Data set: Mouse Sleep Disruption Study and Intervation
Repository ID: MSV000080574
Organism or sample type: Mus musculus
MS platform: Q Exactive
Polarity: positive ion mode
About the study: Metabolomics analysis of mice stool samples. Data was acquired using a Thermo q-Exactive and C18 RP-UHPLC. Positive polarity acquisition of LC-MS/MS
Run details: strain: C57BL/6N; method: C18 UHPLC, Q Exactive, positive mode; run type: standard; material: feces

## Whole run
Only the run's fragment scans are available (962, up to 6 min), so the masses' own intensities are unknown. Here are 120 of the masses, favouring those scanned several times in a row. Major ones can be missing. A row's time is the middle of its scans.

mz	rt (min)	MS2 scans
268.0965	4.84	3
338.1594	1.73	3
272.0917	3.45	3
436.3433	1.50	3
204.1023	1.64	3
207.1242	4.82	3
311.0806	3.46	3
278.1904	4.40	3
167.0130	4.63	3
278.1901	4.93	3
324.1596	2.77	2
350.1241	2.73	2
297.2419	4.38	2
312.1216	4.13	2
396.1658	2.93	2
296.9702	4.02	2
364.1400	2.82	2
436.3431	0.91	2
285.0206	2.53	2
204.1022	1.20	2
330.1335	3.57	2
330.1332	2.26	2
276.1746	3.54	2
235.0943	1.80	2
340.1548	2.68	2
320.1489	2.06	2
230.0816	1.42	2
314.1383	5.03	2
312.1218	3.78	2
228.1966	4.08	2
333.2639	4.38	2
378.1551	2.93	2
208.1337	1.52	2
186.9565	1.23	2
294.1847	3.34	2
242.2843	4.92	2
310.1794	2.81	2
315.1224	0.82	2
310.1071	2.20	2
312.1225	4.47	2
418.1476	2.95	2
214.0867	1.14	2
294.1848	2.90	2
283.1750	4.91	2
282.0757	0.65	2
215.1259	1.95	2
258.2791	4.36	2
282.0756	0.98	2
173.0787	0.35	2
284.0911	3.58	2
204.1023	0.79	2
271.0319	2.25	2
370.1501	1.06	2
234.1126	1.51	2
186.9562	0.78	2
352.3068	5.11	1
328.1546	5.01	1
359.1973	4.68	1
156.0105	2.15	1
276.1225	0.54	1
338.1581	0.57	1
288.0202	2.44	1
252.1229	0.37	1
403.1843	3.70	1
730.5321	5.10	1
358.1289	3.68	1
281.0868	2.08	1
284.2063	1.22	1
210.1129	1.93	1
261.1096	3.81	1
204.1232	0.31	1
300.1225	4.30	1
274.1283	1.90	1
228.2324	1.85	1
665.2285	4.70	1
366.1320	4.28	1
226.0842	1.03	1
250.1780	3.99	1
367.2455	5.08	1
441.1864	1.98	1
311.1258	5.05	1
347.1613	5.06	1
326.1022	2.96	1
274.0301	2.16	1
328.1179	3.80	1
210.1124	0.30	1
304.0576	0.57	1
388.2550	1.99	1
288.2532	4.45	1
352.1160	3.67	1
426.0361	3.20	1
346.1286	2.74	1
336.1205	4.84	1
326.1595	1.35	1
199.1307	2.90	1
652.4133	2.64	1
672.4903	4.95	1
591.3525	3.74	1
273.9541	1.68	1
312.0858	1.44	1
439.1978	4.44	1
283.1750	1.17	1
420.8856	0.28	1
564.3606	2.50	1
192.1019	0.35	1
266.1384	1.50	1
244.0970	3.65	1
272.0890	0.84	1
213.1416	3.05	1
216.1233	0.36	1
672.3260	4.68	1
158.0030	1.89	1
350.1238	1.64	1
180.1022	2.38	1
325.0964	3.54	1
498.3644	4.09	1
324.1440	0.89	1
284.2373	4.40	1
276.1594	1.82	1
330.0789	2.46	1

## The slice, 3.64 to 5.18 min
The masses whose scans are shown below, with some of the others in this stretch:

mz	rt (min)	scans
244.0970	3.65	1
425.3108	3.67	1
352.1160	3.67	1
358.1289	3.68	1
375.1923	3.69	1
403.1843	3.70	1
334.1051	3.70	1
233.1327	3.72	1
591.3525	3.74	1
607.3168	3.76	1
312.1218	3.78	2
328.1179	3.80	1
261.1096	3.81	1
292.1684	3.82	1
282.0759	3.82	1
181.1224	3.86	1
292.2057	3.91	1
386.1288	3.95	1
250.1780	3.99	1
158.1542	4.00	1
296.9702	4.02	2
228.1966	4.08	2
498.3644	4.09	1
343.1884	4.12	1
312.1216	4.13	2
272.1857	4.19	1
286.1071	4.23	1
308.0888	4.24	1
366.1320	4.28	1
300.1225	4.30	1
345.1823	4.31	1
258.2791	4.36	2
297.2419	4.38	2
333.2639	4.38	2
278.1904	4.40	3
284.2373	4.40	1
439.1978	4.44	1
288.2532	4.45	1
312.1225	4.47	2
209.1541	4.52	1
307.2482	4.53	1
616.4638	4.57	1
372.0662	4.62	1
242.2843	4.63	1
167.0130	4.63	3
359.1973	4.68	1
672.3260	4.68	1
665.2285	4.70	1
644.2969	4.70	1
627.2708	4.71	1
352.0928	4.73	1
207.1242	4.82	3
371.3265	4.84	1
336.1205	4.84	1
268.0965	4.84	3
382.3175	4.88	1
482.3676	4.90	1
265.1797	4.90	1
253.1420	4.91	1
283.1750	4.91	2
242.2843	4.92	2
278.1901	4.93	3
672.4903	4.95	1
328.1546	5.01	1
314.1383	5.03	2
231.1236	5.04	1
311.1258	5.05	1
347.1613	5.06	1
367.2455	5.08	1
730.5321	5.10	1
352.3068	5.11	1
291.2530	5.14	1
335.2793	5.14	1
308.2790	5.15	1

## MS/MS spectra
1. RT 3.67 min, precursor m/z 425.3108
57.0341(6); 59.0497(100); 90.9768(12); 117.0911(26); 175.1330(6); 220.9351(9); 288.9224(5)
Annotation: [M+H]+ of PPG (7) (C21H44O8); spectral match. CC(O)COC(C)COC(C)COC(C)COC(C)COC(C)COC(C)CO.
Peaks:
m/z 57.0341 C3H5O+
m/z 59.0497 C3H7O+
m/z 117.0911 C6H13O2+
m/z 175.1330 C9H19O3+

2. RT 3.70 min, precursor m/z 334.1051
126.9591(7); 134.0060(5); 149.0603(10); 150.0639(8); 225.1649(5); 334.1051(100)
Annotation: Composition C18H17NNaO4+; not identified further. This ion alone may not settle the call.

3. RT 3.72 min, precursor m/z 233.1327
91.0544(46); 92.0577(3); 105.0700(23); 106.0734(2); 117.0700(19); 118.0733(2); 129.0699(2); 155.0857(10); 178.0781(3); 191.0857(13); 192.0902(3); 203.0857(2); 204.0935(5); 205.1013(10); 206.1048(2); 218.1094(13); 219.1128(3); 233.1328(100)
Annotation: Composition C18H17+; not identified further. Confidence 1.00.
Peaks:
m/z 91.0544 C7H7+ (loss of C11H10)
m/z 105.0700 C8H9+ (loss of C10H8)
m/z 117.0700 C9H9+ (loss of C9H8)
m/z 129.0699 C10H9+ (loss of C8H8)
m/z 155.0857 C12H11+ (loss of C6H6)
m/z 191.0857 C15H11+ (loss of C3H6)
m/z 203.0857 C16H11+ (loss of C2H6)
m/z 205.1013 C16H13+ (loss of C2H4)
m/z 218.1094 C17H14+•
m/z 233.1328 C18H17+ precursor

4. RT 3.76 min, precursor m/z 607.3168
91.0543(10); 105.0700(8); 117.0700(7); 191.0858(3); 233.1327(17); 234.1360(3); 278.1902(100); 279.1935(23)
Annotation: By mass alone: 117.0700 C9H9+, 105.0700 C8H9+, 91.0543 C7H7+. No formula scored well. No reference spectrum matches.

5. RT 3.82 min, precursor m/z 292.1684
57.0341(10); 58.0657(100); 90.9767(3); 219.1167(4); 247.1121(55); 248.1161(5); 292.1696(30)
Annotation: Tentatively Cotriptyline, CN(C)CC(=O)C=C1c2ccccc2CCc2ccccc21 (C20H21NO, [M+H]+). Confidence 0.52. Likely class: Dibenzocycloheptenes.
Possible structures for C20H21NO [M+H]+ (probability):
Cotriptyline, CN(C)CC(=O)C=C1c2ccccc2CCc2ccccc21 (0.52)
2-(2,5-diphenylfuran-3-yl)-N,N-dimethylethanamine, CN(C)CCc1cc(-c2ccccc2)oc1-c1ccccc1 (0.24)
not listed (0.24)
Peaks:
m/z 57.0341 C3H5O+
m/z 58.0657 C3H8N+
m/z 219.1167 C17H15+ (loss of C3H7NO)
m/z 247.1121 C18H15O+ (loss of C2H7N)
m/z 292.1696 C20H22NO+ precursor

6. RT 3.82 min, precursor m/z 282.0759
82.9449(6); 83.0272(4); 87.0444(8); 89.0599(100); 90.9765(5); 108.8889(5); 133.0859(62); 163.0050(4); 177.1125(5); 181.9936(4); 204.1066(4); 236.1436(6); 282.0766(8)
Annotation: By mass alone: 89.0599 C4H9O2+, 87.0444 C4H7O2+. No formula scored well. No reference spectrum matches.

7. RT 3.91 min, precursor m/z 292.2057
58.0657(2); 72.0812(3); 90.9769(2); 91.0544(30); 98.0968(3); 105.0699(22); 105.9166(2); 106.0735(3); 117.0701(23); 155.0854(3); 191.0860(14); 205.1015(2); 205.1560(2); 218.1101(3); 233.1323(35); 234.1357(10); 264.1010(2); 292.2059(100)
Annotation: Composition C21H26N+; not identified further. Confidence 1.00.
Peaks:
m/z 58.0657 C3H8N+
m/z 72.0812 C4H10N+
m/z 91.0544 C7H7+
m/z 98.0968 C6H12N+ (loss of C15H14)
m/z 105.0699 C8H9+ (loss of C13H17N)
m/z 117.0701 C9H9+ (loss of C12H17N)
m/z 155.0854 C12H11+ (loss of C9H15N)
m/z 191.0860 C15H11+ (loss of C6H15N)
m/z 205.1015 C16H13+ (loss of C5H13N)
m/z 233.1323 C18H17+ (loss of C3H9N)
m/z 292.2059 C21H26N+ precursor

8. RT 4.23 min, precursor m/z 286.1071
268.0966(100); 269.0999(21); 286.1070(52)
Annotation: [M+H]+ of C16H15NO4; a weak lead is Coumarin 343, O=C(O)c1cc2cc3c4c(c2oc1=O)CCCN4CCC3 or something close to it. Confidence 0.52. Likely class: Coumarins and derivatives.
Possible structures for C16H15NO4 [M+H]+ (probability):
Coumarin 343, O=C(O)c1cc2cc3c4c(c2oc1=O)CCCN4CCC3 (0.49)
not listed (0.51)
Peaks:
m/z 268.0966 C16H14NO3+ (loss of H2O)
m/z 286.1070 C16H16NO4+ precursor

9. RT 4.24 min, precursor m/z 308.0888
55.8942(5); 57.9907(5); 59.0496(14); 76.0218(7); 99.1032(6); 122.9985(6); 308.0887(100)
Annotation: Comes out with scan 8, and the two masses fit one molecule, C16H15NO4, as [M+H]+ there and [M+Na]+ here. So this ion is probably C16H15NNaO4+.

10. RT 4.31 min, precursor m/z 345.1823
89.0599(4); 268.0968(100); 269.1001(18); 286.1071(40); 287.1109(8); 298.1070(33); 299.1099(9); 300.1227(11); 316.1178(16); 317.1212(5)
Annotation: Tentative formulas, best first: C19H25N2O4+, score 0.08. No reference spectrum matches.

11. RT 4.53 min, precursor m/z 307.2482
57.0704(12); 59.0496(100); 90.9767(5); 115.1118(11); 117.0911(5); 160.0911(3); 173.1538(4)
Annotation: C16H35O5+; most likely C16H34O5 as [M+H]+. No structure assigned. Confidence 0.99.
Peaks:
m/z 57.0704 C4H9+
m/z 59.0496 C3H7O+
m/z 115.1118 C7H15O+ (loss of C9H20O4)
m/z 117.0911 C6H13O2+ (loss of C10H22O3)
m/z 173.1538 C10H21O2+ (loss of C6H14O3)

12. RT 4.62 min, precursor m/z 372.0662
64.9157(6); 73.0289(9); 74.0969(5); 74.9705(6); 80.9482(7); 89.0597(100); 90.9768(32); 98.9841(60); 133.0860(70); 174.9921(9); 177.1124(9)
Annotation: By mass alone: 133.0860 C6H13O3+, 89.0597 C4H9O2+, 74.0969 C4H12N+, 73.0289 C3H5O2+. Tentative formulas, best first: C15H19NO6PS+, score 0.44. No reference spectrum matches.

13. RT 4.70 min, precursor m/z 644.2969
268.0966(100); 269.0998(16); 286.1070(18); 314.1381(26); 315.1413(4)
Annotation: Tentatively Coumarin 314, CCOC(=O)c1cc2cc3c4c(c2oc1=O)CCCN4CCC3 (C18H19NO4, [2M+NH4]+). This ion alone may not settle the call. Confidence 0.63.
Peaks:
m/z 268.0966 C16H14NO3+
m/z 286.1070 C16H16NO4+
m/z 314.1381 C18H20NO4+

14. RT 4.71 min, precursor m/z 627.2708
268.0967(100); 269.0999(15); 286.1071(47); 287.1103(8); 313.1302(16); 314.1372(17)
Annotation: Elutes with scan 13, and the two masses fit one molecule, C18H19NO4, as [2M+NH4]+ there and [2M+H]+ here. So this ion is probably C36H39N2O8+.
Peaks:
m/z 268.0967 C16H14NO3+
m/z 286.1071 C16H16NO4+
m/z 313.1302 C18H19NO4+•
m/z 314.1372 C15H22O7+•

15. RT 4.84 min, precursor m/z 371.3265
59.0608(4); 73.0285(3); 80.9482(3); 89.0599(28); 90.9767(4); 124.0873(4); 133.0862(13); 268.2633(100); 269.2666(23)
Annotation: Composition C21H43N2O3+; not identified further. Confidence 0.99.
Peaks:
m/z 268.2633 C17H34NO+ (loss of C4H9NO2)

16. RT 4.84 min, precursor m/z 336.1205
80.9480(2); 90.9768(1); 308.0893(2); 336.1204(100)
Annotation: Tentative composition C18H19NNaO4+. A better scan would help confirm this.

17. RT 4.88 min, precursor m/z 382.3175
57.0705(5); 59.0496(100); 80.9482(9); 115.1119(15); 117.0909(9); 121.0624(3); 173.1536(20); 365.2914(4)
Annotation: C19H44NO6+; most likely C19H40O6 as [M+NH4]+. No structure assigned. Confidence 0.97. Likely class: Organooxygen compounds.
Possible structures for C19H40O6 [M+NH4]+ (probability):
5,8,11,14-tetramethyl-4,7,10,13,16-pentaoxaicosan-2-ol, CCCCOCC(C)OCC(C)OCC(C)OCC(C)OCC(C)O (0.21)
CCCCOC(C)COC(C)COC(C)COC(C)COC(C)CO (0.10)
CC(C)COC(C)COC(C)COC(C)COC(C)COC(C)CO (0.06)
not listed (0.63)
Peaks:
m/z 57.0705 C4H9+
m/z 59.0496 C3H7O+
m/z 115.1119 C7H15O+
m/z 117.0909 C6H13O2+
m/z 173.1536 C10H21O2+

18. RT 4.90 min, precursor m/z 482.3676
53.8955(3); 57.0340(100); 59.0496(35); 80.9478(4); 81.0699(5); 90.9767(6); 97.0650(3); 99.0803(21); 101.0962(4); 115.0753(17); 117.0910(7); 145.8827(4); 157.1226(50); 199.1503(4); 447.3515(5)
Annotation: C24H52NO8+; most likely C24H48O8 as [M+NH4]+. No structure assigned. Confidence 0.88.
Possible structures for C24H48O8 [M+NH4]+ (probability):
C=CCOCC(C)OCC(C)OCC(C)OCC(C)OCC(C)OCC(C)OCC(C)O (in silico) (0.22)
not listed (0.78)
Peaks:
m/z 57.0340 C3H5O+
m/z 59.0496 C3H7O+
m/z 81.0699 C6H9+
m/z 99.0803 C6H11O+
m/z 115.0753 C6H11O2+
m/z 117.0910 C6H13O2+
m/z 157.1226 C9H17O2+

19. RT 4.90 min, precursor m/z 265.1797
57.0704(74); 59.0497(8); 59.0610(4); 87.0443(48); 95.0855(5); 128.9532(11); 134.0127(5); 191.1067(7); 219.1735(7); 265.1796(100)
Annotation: Composition C16H25O3+; not identified further. Confidence 1.00.
Peaks:
m/z 57.0704 C4H9+
m/z 59.0497 C3H7O+
m/z 87.0443 C4H7O2+ (loss of C12H18O)
m/z 95.0855 C7H11+ (loss of C9H14O3)
m/z 191.1067 C12H15O2+ (loss of C4H10O)
m/z 219.1735 C15H23O+ (loss of CH2O2)
m/z 265.1796 C16H25O3+ precursor

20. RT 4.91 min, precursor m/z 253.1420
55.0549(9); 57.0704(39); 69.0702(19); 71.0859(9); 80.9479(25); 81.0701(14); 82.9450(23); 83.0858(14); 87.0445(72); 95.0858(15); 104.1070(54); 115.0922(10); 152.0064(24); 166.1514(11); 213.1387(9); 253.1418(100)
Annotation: Tentative composition C12H22NaO4+. The call may need more than this one scan. Confidence 0.70.
Peaks:
m/z 55.0549 C4H7+ (loss of C8H15NaO4)
m/z 57.0704 C4H9+ (loss of C8H13NaO4)
m/z 69.0702 C5H9+ (loss of C7H13NaO4)
m/z 71.0859 C5H11+ (loss of C7H11NaO4)
m/z 81.0701 C6H9+ (loss of C6H13NaO4)
m/z 83.0858 C6H11+ (loss of C6H11NaO4)
m/z 87.0445 C4H7O2+ (loss of C8H15NaO2)
m/z 95.0858 C7H11+ (loss of C5H11NaO4)
m/z 253.1418 C12H22NaO4+ precursor

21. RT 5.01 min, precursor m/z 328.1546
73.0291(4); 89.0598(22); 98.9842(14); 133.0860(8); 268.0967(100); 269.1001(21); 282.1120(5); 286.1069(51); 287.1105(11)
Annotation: C19H22NO4+; most likely C19H21NO4 as [M+H]+. No structure assigned. Confidence 0.96.
Possible structures for C19H21NO4 [M+H]+ (probability):
CC(C)OC(=O)c1cc2cc3c4c(c2oc1=O)CCCN4CCC3 (0.46)
CCCOC(=O)c1cc2cc3c4c(c2oc1=O)CCCN4CCC3 (in silico) (0.03)
not listed (0.51)
Peaks:
m/z 268.0967 C16H14NO3+ (loss of C3H8O)
m/z 282.1120 C17H16NO3+ (loss of C2H6O)
m/z 286.1069 C16H16NO4+ (loss of C3H6)

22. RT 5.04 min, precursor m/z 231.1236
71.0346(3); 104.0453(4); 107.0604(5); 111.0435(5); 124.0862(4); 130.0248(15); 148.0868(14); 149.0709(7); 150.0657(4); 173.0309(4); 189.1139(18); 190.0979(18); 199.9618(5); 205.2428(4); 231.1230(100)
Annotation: Tentative composition C12H15N4O+. The call may need more than this one scan. Confidence 0.84.
Peaks:
m/z 107.0604 C6H7N2+ (loss of C6H8N2O)
m/z 111.0435 C4H5N3O+•
m/z 124.0862 C6H10N3+ (loss of C6H5NO)
m/z 148.0868 C8H10N3+ (loss of C4H5NO)
m/z 149.0709 C8H9N2O+ (loss of C4H6N2)
m/z 150.0657 C7H8N3O+ (loss of C5H7N)
m/z 189.1139 C10H13N4+ (loss of C2H2O)
m/z 190.0979 C10H12N3O+ (loss of C2H3N)
m/z 231.1230 C12H15N4O+ precursor

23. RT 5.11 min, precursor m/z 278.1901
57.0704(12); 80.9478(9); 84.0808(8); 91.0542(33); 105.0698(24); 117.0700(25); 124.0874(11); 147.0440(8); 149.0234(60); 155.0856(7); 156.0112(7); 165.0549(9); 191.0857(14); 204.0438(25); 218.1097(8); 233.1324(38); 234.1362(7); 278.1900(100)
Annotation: Composition C20H24N+; not identified further. Confidence 1.00.
Peaks:
m/z 57.0704 C4H9+
m/z 84.0808 C5H10N+ (loss of C15H14)
m/z 91.0542 C7H7+ (loss of C13H17N)
m/z 105.0698 C8H9+ (loss of C12H15N)
m/z 117.0700 C9H9+ (loss of C11H15N)
m/z 155.0856 C12H11+ (loss of C8H13N)
m/z 191.0857 C15H11+ (loss of C5H13N)
m/z 218.1097 C17H14+•
m/z 233.1324 C18H17+ (loss of C2H7N)
m/z 278.1900 C20H24N+ precursor

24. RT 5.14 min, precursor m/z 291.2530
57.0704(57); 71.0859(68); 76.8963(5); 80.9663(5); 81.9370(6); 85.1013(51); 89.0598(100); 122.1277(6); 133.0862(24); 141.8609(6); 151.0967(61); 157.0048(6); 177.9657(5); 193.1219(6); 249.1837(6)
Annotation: Likely 2-[2-(2-decoxyethoxy)ethoxy]ethanol, CCCCCCCCCCOCCOCCOCCO or a close isomer (C16H34O4, [M+H]+). Confidence 0.72.
Peaks:
m/z 57.0704 C4H9+
m/z 71.0859 C5H11+
m/z 85.1013 C6H13+
m/z 151.0967 C6H15O4+ (loss of C10H20)

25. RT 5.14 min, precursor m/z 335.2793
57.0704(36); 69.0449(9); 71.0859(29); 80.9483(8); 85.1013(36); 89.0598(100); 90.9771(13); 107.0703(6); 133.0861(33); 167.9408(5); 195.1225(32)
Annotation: [M+H]+ of C18H38O5; a weak lead is 2-[2-[2-(2-decoxyethoxy)ethoxy]ethoxy]ethanol, CCCCCCCCCCOCCOCCOCCOCCO or something close to it. Confidence 0.69.
Peaks:
m/z 57.0704 C4H9+
m/z 71.0859 C5H11+
m/z 85.1013 C6H13+
m/z 107.0703 C4H11O3+
m/z 195.1225 C8H19O5+ (loss of C10H20)

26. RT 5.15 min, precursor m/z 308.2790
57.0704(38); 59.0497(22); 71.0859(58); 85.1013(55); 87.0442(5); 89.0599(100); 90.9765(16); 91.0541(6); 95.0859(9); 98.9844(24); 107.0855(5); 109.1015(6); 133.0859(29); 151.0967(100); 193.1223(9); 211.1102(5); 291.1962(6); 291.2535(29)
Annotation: Elutes with scan 24, and together they fit one molecule, C16H34O4, as [M+H]+ there and [M+NH4]+ here. That would make the ion C16H38NO4+.
Possible structures for C16H34O4 [M+NH4]+ (probability):
2-[2-(2-decoxyethoxy)ethoxy]ethanol, CCCCCCCCCCOCCOCCOCCO (0.49)
2-[2-[2-(8-methylnonoxy)ethoxy]ethoxy]ethanol, CC(C)CCCCCCCOCCOCCOCCO (0.14)
2-[2-[2-(3-methylnonoxy)ethoxy]ethoxy]ethanol, CCCCCCC(C)CCOCCOCCOCCO (0.06)
2-[2-[2-(7-methylnonoxy)ethoxy]ethoxy]ethanol, CCC(C)CCCCCCOCCOCCOCCO (0.04)
not listed (0.27)
Peaks:
m/z 57.0704 C4H9+
m/z 59.0497 C3H7O+
m/z 71.0859 C5H11+
m/z 85.1013 C6H13+
m/z 87.0442 C4H7O2+
m/z 91.0541 C7H7+
m/z 95.0859 C7H11+
m/z 107.0855 C8H11+
m/z 109.1015 C8H13+
m/z 151.0967 C6H15O4+ (loss of C10H23N)
m/z 291.2535 C16H35O4+ (loss of NH3)

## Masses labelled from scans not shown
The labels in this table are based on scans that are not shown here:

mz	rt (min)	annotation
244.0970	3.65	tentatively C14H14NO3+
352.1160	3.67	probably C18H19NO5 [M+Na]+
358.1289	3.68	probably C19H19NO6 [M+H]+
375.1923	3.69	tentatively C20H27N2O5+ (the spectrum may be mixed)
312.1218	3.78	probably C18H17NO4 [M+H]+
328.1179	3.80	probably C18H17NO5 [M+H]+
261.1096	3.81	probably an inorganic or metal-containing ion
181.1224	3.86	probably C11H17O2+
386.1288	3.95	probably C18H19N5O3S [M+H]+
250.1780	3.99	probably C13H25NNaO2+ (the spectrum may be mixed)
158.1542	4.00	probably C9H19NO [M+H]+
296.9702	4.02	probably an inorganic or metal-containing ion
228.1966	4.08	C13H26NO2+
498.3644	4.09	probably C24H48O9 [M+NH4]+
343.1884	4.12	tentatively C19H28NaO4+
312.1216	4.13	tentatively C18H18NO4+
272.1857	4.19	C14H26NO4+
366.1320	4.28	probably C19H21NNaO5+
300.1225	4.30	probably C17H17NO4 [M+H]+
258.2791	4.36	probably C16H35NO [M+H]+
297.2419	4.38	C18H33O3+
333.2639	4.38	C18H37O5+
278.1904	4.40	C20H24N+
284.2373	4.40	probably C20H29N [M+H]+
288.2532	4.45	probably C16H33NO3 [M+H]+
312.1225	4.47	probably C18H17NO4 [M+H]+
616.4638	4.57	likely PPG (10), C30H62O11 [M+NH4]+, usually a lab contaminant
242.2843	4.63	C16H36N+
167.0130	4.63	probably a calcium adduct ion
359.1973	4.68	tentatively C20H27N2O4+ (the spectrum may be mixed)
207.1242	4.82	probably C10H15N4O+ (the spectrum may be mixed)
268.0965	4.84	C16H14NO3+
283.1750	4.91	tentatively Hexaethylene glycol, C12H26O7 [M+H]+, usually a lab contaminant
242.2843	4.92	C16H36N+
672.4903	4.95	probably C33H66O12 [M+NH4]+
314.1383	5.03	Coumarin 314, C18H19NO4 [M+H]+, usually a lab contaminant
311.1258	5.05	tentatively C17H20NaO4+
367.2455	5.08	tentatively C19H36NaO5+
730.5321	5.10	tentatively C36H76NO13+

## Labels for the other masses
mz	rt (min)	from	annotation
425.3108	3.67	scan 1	putatively PPG (7), C21H44O8 [M+H]+, usually a lab contaminant
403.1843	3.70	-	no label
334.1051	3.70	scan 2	probably C18H17NNaO4+
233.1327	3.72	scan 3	C18H17+
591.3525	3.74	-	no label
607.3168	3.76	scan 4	no label
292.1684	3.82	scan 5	tentatively Cotriptyline, C20H21NO [M+H]+
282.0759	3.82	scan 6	no label
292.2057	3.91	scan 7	C21H26N+
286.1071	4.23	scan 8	tentatively Coumarin 343 or an isomer, C16H15NO4 [M+H]+, usually a lab contaminant
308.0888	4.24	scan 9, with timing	probably [M+Na]+ of the molecule that gives 286.1071 (tentatively Coumarin 343 or an isomer), usually a lab contaminant
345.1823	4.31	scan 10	no label
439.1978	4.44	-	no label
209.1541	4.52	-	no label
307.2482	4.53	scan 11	probably C16H34O5 [M+H]+
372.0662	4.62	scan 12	no label
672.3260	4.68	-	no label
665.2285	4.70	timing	probably [2M+K]+ of the molecule that gives 644.2969 (tentatively Coumarin 314), usually a lab contaminant
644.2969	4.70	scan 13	tentatively Coumarin 314, C18H19NO4 [2M+NH4]+, usually a lab contaminant
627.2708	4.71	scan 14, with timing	probably [2M+H]+ of the molecule that gives 644.2969 (tentatively Coumarin 314), usually a lab contaminant
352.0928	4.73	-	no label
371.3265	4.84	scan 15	C21H43N2O3+
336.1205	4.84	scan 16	tentatively C18H19NNaO4+
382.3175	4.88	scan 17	probably C19H40O6 [M+NH4]+
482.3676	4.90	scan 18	probably C24H48O8 [M+NH4]+
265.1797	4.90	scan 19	C16H25O3+
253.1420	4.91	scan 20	tentatively C12H22NaO4+
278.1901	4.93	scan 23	C20H24N+
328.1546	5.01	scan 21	probably C19H21NO4 [M+H]+
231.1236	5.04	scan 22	tentatively C12H15N4O+
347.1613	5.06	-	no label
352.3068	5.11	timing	probably [M+NH4]+ of the molecule that gives 335.2793 (C18H38O5), usually a lab contaminant
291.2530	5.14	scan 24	likely 2-[2-(2-decoxyethoxy)ethoxy]ethanol or an isomer, C16H34O4 [M+H]+, usually a lab contaminant
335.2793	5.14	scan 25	tentatively 2-[2-[2-(2-decoxyethoxy)ethoxy]ethoxy]ethanol or an isomer, C18H38O5 [M+H]+, usually a lab contaminant
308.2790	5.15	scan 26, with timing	probably [M+NH4]+ of the molecule that gives 291.2530 (likely 2-[2-(2-decoxyethoxy)ethoxy]ethanol or an isomer), usually a lab contaminant

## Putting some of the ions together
- At 4.23 min, 2 masses probably come from one molecule, tentatively Coumarin 343 or an isomer (C16H15NO4), usually a lab contaminant: 286.1071 [M+H]+ and 308.0888 [M+Na]+.
- At 4.70 min, 3 masses probably come from one molecule, tentatively Coumarin 314 (C18H19NO4), usually a lab contaminant: 644.2969 [2M+NH4]+, 627.2708 [2M+H]+ and 665.2285 [2M+K]+.
- At 5.14 min, 2 masses probably come from one molecule, likely 2-[2-(2-decoxyethoxy)ethoxy]ethanol or an isomer (C16H34O4), usually a lab contaminant: 291.2530 [M+H]+ and 308.2790 [M+NH4]+.
- At 5.14 min, 2 masses probably come from one molecule, tentatively 2-[2-[2-(2-decoxyethoxy)ethoxy]ethoxy]ethanol or an isomer (C18H38O5), usually a lab contaminant: 335.2793 [M+H]+ and 352.3068 [M+NH4]+.